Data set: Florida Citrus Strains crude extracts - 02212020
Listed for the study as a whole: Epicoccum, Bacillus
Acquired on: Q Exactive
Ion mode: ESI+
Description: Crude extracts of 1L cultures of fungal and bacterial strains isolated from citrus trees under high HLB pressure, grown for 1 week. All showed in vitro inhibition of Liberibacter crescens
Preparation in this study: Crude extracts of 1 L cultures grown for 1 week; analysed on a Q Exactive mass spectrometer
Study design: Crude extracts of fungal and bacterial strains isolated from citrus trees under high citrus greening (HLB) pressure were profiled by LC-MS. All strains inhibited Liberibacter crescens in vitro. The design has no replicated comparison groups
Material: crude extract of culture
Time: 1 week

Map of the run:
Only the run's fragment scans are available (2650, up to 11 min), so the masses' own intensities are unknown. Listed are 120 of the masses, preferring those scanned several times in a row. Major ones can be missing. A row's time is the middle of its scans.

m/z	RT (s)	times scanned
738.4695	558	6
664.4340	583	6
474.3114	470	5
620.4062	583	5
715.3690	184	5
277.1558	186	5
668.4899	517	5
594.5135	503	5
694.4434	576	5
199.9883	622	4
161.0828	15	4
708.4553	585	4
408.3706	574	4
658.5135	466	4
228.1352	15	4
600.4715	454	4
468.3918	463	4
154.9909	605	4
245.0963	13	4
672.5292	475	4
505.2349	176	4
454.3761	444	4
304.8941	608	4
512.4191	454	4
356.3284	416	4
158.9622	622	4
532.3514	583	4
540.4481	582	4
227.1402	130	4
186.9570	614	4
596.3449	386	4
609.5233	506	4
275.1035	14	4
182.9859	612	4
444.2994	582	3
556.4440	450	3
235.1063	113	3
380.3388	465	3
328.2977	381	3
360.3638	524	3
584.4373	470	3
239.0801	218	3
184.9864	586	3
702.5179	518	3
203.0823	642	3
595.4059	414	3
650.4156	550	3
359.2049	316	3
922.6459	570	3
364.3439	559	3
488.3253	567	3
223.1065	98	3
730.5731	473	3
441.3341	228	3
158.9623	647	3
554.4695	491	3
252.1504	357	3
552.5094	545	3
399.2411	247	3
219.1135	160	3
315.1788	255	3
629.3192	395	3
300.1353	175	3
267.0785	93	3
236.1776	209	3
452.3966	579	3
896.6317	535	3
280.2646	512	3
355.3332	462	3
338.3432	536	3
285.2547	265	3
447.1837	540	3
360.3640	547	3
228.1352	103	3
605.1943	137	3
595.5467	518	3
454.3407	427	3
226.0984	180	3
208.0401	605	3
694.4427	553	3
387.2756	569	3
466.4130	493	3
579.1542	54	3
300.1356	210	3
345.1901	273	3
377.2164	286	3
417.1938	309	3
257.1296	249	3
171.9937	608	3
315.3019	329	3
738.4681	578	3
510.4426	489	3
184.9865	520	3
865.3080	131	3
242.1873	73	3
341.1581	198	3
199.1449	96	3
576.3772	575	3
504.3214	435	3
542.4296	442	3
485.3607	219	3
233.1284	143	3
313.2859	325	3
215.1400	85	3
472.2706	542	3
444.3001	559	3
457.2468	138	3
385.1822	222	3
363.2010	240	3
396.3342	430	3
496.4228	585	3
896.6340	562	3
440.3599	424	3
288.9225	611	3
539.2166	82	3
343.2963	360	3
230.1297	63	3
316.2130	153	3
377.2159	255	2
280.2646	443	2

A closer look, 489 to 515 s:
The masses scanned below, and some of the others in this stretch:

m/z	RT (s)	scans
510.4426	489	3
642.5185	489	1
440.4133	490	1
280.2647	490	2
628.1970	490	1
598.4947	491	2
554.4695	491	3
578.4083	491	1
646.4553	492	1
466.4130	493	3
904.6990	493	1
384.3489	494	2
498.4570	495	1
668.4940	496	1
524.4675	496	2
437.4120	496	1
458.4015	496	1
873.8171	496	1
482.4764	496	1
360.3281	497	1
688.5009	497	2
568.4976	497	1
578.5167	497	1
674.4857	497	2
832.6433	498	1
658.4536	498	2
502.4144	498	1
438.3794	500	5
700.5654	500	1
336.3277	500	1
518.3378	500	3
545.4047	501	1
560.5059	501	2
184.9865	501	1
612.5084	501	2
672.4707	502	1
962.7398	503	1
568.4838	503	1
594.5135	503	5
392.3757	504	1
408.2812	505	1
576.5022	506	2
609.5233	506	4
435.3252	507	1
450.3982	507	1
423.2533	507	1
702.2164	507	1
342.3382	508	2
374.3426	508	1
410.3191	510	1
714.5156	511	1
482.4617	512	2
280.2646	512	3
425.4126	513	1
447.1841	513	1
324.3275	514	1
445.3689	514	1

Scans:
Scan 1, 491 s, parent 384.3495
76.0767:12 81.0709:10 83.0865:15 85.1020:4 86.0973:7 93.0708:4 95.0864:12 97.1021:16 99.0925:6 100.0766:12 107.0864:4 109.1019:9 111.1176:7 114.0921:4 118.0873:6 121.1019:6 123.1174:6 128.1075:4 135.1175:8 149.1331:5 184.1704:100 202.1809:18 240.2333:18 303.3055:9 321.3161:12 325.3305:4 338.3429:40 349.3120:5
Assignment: Ion C23H46NO3+, likely [M+H]+ of C23H45NO3; structure open.
Peaks:
349.3120 = C23H41O2+ (loss of H2O + NH3)
338.3429 = C22H44NO+ (loss of CH2O2)
321.3161 = C22H41O+ (loss of CH5NO2)
303.3055 = C22H39+
240.2333 = C15H30NO+
202.1809 = C11H24NO2+
184.1704 = C11H22NO+
149.1331 = C11H17+
135.1175 = C10H15+
123.1174 = C9H15+
121.1019 = C9H13+
118.0873 = C5H12NO2+
111.1176 = C8H15+
109.1019 = C8H13+
107.0864 = C8H11+
100.0766 = C5H10NO+
97.1021 = C7H13+
95.0864 = C7H11+
86.0973 = C5H12N+
85.1020 = C6H13+
83.0865 = C6H11+
81.0709 = C6H9+
76.0767 = C3H10NO+

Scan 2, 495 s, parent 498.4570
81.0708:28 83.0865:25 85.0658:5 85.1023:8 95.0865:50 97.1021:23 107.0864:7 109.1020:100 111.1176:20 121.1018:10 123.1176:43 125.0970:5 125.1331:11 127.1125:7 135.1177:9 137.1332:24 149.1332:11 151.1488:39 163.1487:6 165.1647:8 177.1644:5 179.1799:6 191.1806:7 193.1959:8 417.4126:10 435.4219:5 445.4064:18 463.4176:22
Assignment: Fragments with one fitting formula: 165.1647 C12H21+, 163.1487 C12H19+, 151.1488 C11H19+, 149.1332 C11H17+, 137.1332 C10H17+, 135.1177 C10H15+, 127.1125 C8H15O+, 125.1331 C9H17+, 123.1176 C9H15+, 121.1018 C9H13+, 111.1176 C8H15+, 109.1020 C8H13+, 107.0864 C8H11+, 97.1021 C7H13+, 95.0865 C7H11+, 85.0658 C5H9O+, 83.0865 C6H11+, 81.0708 C6H9+.

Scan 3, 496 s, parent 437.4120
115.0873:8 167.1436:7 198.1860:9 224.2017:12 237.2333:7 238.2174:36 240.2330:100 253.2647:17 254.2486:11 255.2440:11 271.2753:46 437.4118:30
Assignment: Ion formula probably C27H53N2O2+.
Peaks:
437.4118 = C27H53N2O2+ (precursor)
271.2753 = C16H35N2O+
255.2440 = C15H31N2O+
254.2486 = C16H32NO+
253.2647 = C16H33N2+
240.2330 = C15H30NO+
238.2174 = C15H28NO+
237.2333 = C15H29N2+
224.2017 = C14H26NO+
198.1860 = C12H24NO+
167.1436 = C11H19O+
115.0873 = C5H11N2O+

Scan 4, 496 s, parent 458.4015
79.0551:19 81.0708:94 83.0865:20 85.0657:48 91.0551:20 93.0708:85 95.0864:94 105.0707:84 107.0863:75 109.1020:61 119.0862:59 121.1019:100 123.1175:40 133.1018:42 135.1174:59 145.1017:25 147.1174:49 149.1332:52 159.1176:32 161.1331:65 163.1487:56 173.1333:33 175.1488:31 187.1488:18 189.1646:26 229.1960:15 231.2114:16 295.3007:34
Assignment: Ion C30H52NO2+, likely [M+NH4]+ of C30H48O2; structure open.
Peaks:
295.3007 = C20H39O+
231.2114 = C17H27+
229.1960 = C17H25+
189.1646 = C14H21+
187.1488 = C14H19+
175.1488 = C13H19+
173.1333 = C13H17+
163.1487 = C12H19+
161.1331 = C12H17+
159.1176 = C12H15+
149.1332 = C11H17+
147.1174 = C11H15+
145.1017 = C11H13+
135.1174 = C10H15+
133.1018 = C10H13+
123.1175 = C9H15+
121.1019 = C9H13+
119.0862 = C9H11+
109.1020 = C8H13+
107.0863 = C8H11+
105.0707 = C8H9+
95.0864 = C7H11+
93.0708 = C7H9+
91.0551 = C7H7+
85.0657 = C5H9O+
83.0865 = C6H11+
81.0708 = C6H9+
79.0551 = C6H7+

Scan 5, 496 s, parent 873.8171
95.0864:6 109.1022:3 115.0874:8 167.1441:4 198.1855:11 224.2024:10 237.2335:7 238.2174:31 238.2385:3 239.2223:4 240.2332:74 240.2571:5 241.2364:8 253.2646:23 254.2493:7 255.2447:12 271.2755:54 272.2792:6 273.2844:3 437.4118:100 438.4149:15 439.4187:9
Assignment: The ion at 437.4118 would be the monomer if this is a proton-bound dimer. Fragments with one fitting formula: 115.0874 C5H11N2O+, 95.0864 C7H11+.

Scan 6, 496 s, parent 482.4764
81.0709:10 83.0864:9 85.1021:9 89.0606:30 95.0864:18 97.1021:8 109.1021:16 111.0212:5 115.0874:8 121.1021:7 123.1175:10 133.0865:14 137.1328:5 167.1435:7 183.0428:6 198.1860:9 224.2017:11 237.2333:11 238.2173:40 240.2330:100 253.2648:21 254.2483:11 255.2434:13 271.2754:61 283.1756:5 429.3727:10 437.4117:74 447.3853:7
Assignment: Fragments with one fitting formula: 137.1328 C10H17+, 133.0865 C6H13O3+, 123.1175 C9H15+, 121.1021 C9H13+, 115.0874 C5H11N2O+, 109.1021 C8H13+, 97.1021 C7H13+, 95.0864 C7H11+, 89.0606 C4H9O2+, 85.1021 C6H13+, 83.0864 C6H11+, 81.0709 C6H9+. Possible markers: 89.0606 (polyethylene glycol unit).

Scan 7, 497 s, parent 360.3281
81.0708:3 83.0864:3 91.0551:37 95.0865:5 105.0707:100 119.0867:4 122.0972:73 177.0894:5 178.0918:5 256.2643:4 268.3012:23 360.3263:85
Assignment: Ion C24H42NO+, likely [M+H]+ of C24H41NO; structure open. Likely class: Fatty Acyls.
Peaks:
360.3263 = C24H42NO+ (precursor)
268.3012 = C18H38N+ (loss of C6H4O)
122.0972 = C8H12N+
105.0707 = C8H9+
95.0865 = C7H11+
91.0551 = C7H7+

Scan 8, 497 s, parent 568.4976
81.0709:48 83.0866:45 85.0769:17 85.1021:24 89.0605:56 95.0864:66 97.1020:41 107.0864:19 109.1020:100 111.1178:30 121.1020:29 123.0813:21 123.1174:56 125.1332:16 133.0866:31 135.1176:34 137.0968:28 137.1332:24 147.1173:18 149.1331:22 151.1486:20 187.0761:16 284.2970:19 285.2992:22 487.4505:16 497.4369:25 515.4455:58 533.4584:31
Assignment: Ion C34H66NO5+, likely [M+NH4]+ of C34H62O5; structure open.
Peaks:
533.4584 = C34H61O4+ (loss of H2O + NH3)
497.4369 = C34H57O2+
284.2970 = C18H38NO+
187.0761 = C12H11O2+
151.1486 = C11H19+
149.1331 = C11H17+
147.1173 = C11H15+
137.1332 = C10H17+
137.0968 = C9H13O+
135.1176 = C10H15+
125.1332 = C9H17+
123.1174 = C9H15+
123.0813 = C8H11O+
121.1020 = C9H13+
111.1178 = C8H15+
109.1020 = C8H13+
107.0864 = C8H11+
97.1020 = C7H13+
95.0864 = C7H11+
85.1021 = C6H13+
83.0866 = C6H11+
81.0709 = C6H9+

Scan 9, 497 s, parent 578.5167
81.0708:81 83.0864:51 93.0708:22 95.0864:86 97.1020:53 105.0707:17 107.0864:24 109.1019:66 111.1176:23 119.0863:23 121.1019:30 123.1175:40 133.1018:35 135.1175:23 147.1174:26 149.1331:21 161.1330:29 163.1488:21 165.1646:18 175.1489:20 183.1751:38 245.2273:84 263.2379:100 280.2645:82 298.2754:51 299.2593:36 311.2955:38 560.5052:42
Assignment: Ion formula probably C36H68NO4+.
Peaks:
560.5052 = C36H66NO3+ (loss of H2O)
311.2955 = C20H39O2+
299.2593 = C18H35O3+
298.2754 = C18H36NO2+
280.2645 = C18H34NO+
263.2379 = C18H31O+
245.2273 = C18H29+
183.1751 = C12H23O+
175.1489 = C13H19+
165.1646 = C12H21+
163.1488 = C12H19+
161.1330 = C12H17+
149.1331 = C11H17+
147.1174 = C11H15+
135.1175 = C10H15+
133.1018 = C10H13+
123.1175 = C9H15+
121.1019 = C9H13+
119.0863 = C9H11+
111.1176 = C8H15+
109.1019 = C8H13+
107.0864 = C8H11+
105.0707 = C8H9+
97.1020 = C7H13+
95.0864 = C7H11+
93.0708 = C7H9+
83.0864 = C6H11+
81.0708 = C6H9+

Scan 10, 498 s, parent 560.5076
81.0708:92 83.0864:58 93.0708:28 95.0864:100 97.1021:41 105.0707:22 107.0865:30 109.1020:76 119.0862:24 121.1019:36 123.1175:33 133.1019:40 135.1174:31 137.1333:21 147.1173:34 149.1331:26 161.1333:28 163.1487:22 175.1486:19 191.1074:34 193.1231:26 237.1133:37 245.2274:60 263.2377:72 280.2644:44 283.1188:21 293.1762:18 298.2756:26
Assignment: The ion is C36H66NO3+.
Peaks:
298.2756 = C18H36NO2+
280.2644 = C18H34NO+
263.2377 = C18H31O+
245.2274 = C18H29+
193.1231 = C12H17O2+
191.1074 = C12H15O2+
175.1486 = C13H19+
163.1487 = C12H19+
161.1333 = C12H17+
149.1331 = C11H17+
147.1173 = C11H15+
137.1333 = C10H17+
135.1174 = C10H15+
133.1019 = C10H13+
123.1175 = C9H15+
121.1019 = C9H13+
119.0862 = C9H11+
109.1020 = C8H13+
107.0865 = C8H11+
105.0707 = C8H9+
97.1021 = C7H13+
95.0864 = C7H11+
93.0708 = C7H9+
83.0864 = C6H11+
81.0708 = C6H9+

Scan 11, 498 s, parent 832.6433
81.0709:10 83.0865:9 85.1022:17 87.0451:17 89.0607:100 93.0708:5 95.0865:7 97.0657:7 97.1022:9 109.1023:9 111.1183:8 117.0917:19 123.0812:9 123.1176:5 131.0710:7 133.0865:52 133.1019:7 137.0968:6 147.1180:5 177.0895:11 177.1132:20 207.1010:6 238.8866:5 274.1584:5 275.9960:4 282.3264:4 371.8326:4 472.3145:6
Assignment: Ion C42H90NO14+, likely [M+NH4]+ of C42H86O14; structure open. Likely class: Organooxygen compounds.
Peaks:
472.3145 = C21H46NO10+
177.1132 = C8H17O4+
147.1180 = C11H15+
137.0968 = C9H13O+
133.1019 = C10H13+
133.0865 = C6H13O3+
131.0710 = C6H11O3+
123.1176 = C9H15+
123.0812 = C8H11O+
117.0917 = C6H13O2+
111.1183 = C8H15+
109.1023 = C8H13+
97.1022 = C7H13+
97.0657 = C6H9O+
95.0865 = C7H11+
93.0708 = C7H9+
89.0607 = C4H9O2+
87.0451 = C4H7O2+
85.1022 = C6H13+
83.0865 = C6H11+
81.0709 = C6H9+

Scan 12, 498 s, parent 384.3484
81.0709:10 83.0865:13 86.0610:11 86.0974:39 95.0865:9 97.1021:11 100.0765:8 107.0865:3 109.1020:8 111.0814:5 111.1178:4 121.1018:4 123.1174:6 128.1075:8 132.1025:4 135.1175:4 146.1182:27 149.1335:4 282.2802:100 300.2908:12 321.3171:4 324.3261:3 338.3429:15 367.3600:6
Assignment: Ion C23H46NO3+, likely [M+H]+ of C23H45NO3; structure open.
Peaks:
338.3429 = C22H44NO+ (loss of CH2O2)
321.3171 = C22H41O+ (loss of CH5NO2)
300.2908 = C18H38NO2+ (loss of C5H8O)
282.2802 = C18H36NO+
146.1182 = C7H16NO2+
135.1175 = C10H15+
128.1075 = C7H14NO+
123.1174 = C9H15+
111.1178 = C8H15+
111.0814 = C7H11O+
109.1020 = C8H13+
100.0765 = C5H10NO+
97.1021 = C7H13+
95.0865 = C7H11+
86.0974 = C5H12N+
86.0610 = C4H8NO+
83.0865 = C6H11+
81.0709 = C6H9+

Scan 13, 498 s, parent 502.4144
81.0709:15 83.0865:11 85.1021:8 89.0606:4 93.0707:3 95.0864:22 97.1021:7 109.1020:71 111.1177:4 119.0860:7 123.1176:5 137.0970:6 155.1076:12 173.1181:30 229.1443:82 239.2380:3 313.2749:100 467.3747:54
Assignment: Ion formula probably C28H56NO6+.
Peaks:
467.3747 = C28H51O5+ (loss of H2O + NH3)
313.2749 = C19H37O3+
229.1443 = C12H21O4+
173.1181 = C9H17O3+
155.1076 = C9H15O2+
137.0970 = C9H13O+
123.1176 = C9H15+
119.0860 = C9H11+
109.1020 = C8H13+
97.1021 = C7H13+
95.0864 = C7H11+
85.1021 = C6H13+
83.0865 = C6H11+
81.0709 = C6H9+

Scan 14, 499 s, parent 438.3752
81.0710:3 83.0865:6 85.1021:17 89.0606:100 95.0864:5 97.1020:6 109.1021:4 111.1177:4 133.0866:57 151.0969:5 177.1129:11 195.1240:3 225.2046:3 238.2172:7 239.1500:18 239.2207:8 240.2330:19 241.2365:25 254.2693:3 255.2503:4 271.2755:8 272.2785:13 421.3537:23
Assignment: Fragments with one fitting formula: 133.0866 C6H13O3+, 97.1020 C7H13+, 95.0864 C7H11+, 89.0606 C4H9O2+, 85.1021 C6H13+, 83.0865 C6H11+. Possible markers: 133.0866 (polyethylene glycol unit), 89.0606 (polyethylene glycol unit).

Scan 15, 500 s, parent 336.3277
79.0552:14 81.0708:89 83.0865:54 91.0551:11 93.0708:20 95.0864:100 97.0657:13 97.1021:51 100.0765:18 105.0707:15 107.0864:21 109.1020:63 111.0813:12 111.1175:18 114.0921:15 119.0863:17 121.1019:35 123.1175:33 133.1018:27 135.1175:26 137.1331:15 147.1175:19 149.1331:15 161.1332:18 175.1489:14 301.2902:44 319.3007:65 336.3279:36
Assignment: Ion C22H42NO+, likely [M+H]+ of C22H41NO; structure open.
Peaks:
336.3279 = C22H42NO+ (precursor)
319.3007 = C22H39O+ (loss of NH3)
301.2902 = C22H37+ (loss of H2O + NH3)
175.1489 = C13H19+
161.1332 = C12H17+
149.1331 = C11H17+
147.1175 = C11H15+
137.1331 = C10H17+
135.1175 = C10H15+
133.1018 = C10H13+
123.1175 = C9H15+
121.1019 = C9H13+
119.0863 = C9H11+
114.0921 = C6H12NO+
111.1175 = C8H15+
111.0813 = C7H11O+
109.1020 = C8H13+
107.0864 = C8H11+
105.0707 = C8H9+
100.0765 = C5H10NO+
97.1021 = C7H13+
97.0657 = C6H9O+
95.0864 = C7H11+
93.0708 = C7H9+
91.0551 = C7H7+
83.0865 = C6H11+
81.0708 = C6H9+
79.0552 = C6H7+

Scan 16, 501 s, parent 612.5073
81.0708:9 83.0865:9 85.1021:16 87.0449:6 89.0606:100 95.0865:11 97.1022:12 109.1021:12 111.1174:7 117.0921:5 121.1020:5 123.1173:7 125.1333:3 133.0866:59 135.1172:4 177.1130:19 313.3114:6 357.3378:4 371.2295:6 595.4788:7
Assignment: Tentatively CCCCCCCCCCCCCCCCOCCOCCOCCOCCOCCOCCOCCOCCO or a related isomer (C32H66O9, [M+NH4]+). Likely class: Organooxygen compounds.
Peaks:
371.2295 = C16H35O9+
313.3114 = C20H41O2+
135.1172 = C10H15+
123.1173 = C9H15+
121.1020 = C9H13+
117.0921 = C6H13O2+
111.1174 = C8H15+
109.1021 = C8H13+
97.1022 = C7H13+
95.0865 = C7H11+
87.0449 = C4H7O2+
85.1021 = C6H13+
83.0865 = C6H11+
81.0708 = C6H9+

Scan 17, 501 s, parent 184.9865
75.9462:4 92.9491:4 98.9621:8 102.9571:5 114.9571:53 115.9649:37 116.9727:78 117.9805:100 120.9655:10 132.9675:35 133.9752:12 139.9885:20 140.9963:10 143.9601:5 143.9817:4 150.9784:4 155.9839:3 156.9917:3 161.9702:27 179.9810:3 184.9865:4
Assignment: Likely inorganic or metal-containing ion.

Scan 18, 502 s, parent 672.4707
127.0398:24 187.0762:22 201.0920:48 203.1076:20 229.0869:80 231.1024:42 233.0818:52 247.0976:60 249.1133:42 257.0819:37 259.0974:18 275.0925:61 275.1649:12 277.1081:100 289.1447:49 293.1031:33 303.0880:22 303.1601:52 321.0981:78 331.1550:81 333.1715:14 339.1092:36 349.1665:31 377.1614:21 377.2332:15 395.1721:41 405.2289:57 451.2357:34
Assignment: Fragments with one fitting formula: 127.0398 C6H7O3+.

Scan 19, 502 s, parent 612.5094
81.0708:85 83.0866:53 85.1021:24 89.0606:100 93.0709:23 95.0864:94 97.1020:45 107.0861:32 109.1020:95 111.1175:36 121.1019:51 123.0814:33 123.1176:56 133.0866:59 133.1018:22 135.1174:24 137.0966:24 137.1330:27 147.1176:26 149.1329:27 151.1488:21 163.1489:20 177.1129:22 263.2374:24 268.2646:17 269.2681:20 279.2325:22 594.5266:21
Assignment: Ion C32H70NO9+, likely [M+NH4]+ of C32H66O9; structure open. Likely class: Organooxygen compounds. This scan alone may not settle the call.
Peaks:
279.2325 = C18H31O2+
268.2646 = C17H34NO+
263.2374 = C18H31O+
163.1489 = C12H19+
151.1488 = C11H19+
149.1329 = C11H17+
147.1176 = C11H15+
137.1330 = C10H17+
137.0966 = C9H13O+
135.1174 = C10H15+
133.1018 = C10H13+
123.1176 = C9H15+
123.0814 = C8H11O+
121.1019 = C9H13+
111.1175 = C8H15+
109.1020 = C8H13+
107.0861 = C8H11+
97.1020 = C7H13+
95.0864 = C7H11+
93.0709 = C7H9+
85.1021 = C6H13+
83.0866 = C6H11+
81.0708 = C6H9+
Structure candidates for C32H66O9 [M+NH4]+, most likely first:
CCCCCCCCCCCCCCCCOCCOCCOCCOCCOCCOCCOCCOCCO (0.43)
not listed (0.57)

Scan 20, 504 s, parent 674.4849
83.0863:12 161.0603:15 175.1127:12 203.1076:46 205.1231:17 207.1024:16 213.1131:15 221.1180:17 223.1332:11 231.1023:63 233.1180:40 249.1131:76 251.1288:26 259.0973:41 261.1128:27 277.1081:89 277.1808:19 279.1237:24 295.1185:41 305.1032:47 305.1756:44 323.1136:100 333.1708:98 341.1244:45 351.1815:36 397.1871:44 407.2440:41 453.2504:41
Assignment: Fragments with one fitting formula: 83.0863 C6H11+.

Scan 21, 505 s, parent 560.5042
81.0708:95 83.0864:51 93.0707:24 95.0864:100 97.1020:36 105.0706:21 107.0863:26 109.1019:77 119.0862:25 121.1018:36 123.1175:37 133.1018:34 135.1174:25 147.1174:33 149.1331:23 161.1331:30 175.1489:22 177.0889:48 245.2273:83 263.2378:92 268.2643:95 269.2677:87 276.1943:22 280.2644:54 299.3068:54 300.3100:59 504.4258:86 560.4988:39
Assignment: The ion is C36H66NO3+.
Peaks:
280.2644 = C18H34NO+
268.2643 = C17H34NO+
263.2378 = C18H31O+
245.2273 = C18H29+
175.1489 = C13H19+
161.1331 = C12H17+
149.1331 = C11H17+
147.1174 = C11H15+
135.1174 = C10H15+
133.1018 = C10H13+
123.1175 = C9H15+
121.1018 = C9H13+
119.0862 = C9H11+
109.1019 = C8H13+
107.0863 = C8H11+
105.0706 = C8H9+
97.1020 = C7H13+
95.0864 = C7H11+
93.0707 = C7H9+
83.0864 = C6H11+
81.0708 = C6H9+

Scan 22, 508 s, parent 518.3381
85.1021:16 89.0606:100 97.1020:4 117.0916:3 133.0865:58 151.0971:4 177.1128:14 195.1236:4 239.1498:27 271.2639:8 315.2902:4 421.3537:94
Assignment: [M+NH4]+ of C23H48O9S; probably CCCCCCCCCCCCCOCCOCCOCCOCCOCCOS(=O)(=O)O or a near isomer. Likely class: Organic sulfuric acids and derivatives.
Peaks:
421.3537 = C23H49O6+ (loss of H3NO3S)
271.2639 = C17H35O2+
239.1498 = C10H23O6+
177.1128 = C8H17O4+
151.0971 = C6H15O4+
133.0865 = C6H13O3+
97.1020 = C7H13+
89.0606 = C4H9O2+
85.1021 = C6H13+

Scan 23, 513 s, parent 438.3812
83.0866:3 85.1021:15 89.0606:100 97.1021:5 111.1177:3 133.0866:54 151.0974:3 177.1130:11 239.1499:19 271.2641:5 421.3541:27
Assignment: Ion C23H52NO6+, likely [M+NH4]+ of C23H48O6; structure open. Likely class: Organooxygen compounds.
Peaks:
421.3541 = C23H49O6+ (loss of NH3)
239.1499 = C10H23O6+
97.1021 = C7H13+
85.1021 = C6H13+

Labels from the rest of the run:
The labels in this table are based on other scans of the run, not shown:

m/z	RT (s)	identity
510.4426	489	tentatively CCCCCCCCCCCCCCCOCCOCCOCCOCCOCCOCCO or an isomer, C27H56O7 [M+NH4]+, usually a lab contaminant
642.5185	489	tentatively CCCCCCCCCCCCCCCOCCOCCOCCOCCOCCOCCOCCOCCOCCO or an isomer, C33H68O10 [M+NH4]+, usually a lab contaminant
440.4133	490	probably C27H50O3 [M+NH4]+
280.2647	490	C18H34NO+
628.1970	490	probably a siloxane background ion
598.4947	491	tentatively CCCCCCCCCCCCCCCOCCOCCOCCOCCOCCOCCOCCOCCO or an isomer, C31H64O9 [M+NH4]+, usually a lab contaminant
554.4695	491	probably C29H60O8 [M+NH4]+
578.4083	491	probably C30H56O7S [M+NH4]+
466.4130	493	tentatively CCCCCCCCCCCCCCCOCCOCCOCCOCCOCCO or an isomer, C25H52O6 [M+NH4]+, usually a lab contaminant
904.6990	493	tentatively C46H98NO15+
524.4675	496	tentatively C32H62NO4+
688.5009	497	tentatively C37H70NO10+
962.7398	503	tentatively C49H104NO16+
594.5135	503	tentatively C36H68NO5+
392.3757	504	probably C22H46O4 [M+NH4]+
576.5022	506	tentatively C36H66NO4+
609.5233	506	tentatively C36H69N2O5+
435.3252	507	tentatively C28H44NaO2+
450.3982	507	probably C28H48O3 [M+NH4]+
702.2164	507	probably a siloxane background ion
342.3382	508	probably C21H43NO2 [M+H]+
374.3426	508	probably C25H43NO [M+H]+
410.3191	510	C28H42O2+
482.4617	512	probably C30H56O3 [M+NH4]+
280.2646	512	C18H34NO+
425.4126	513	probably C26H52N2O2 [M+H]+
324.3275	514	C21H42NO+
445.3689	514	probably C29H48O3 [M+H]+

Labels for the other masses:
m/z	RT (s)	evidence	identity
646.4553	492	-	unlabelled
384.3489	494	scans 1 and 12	probably C23H45NO3 [M+H]+
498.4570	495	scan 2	unlabelled
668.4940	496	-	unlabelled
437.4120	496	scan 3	tentatively C27H53N2O2+
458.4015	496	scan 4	probably C30H48O2 [M+NH4]+
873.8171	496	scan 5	unlabelled
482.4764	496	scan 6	unlabelled
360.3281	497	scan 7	probably C24H41NO [M+H]+
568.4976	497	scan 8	probably C34H62O5 [M+NH4]+
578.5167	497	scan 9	tentatively C36H68NO4+
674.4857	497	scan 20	unlabelled
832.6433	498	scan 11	probably C42H86O14 [M+NH4]+
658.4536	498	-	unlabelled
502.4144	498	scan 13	tentatively C28H56NO6+
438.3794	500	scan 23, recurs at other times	probably C23H48O6 [M+NH4]+ (perhaps background, or a peak's tail)
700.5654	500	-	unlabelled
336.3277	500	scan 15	probably C22H41NO [M+H]+
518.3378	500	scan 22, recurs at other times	likely CCCCCCCCCCCCCOCCOCCOCCOCCOCCOS(=O)(=O)O or an isomer, C23H48O9S [M+NH4]+, usually a lab contaminant (perhaps background, or a peak's tail)
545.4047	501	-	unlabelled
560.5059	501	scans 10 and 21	C36H66NO3+
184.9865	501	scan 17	probably an inorganic or metal-containing ion
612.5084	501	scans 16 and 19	tentatively CCCCCCCCCCCCCCCCOCCOCCOCCOCCOCCOCCOCCOCCO or an isomer, C32H66O9 [M+NH4]+, usually a lab contaminant
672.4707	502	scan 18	unlabelled
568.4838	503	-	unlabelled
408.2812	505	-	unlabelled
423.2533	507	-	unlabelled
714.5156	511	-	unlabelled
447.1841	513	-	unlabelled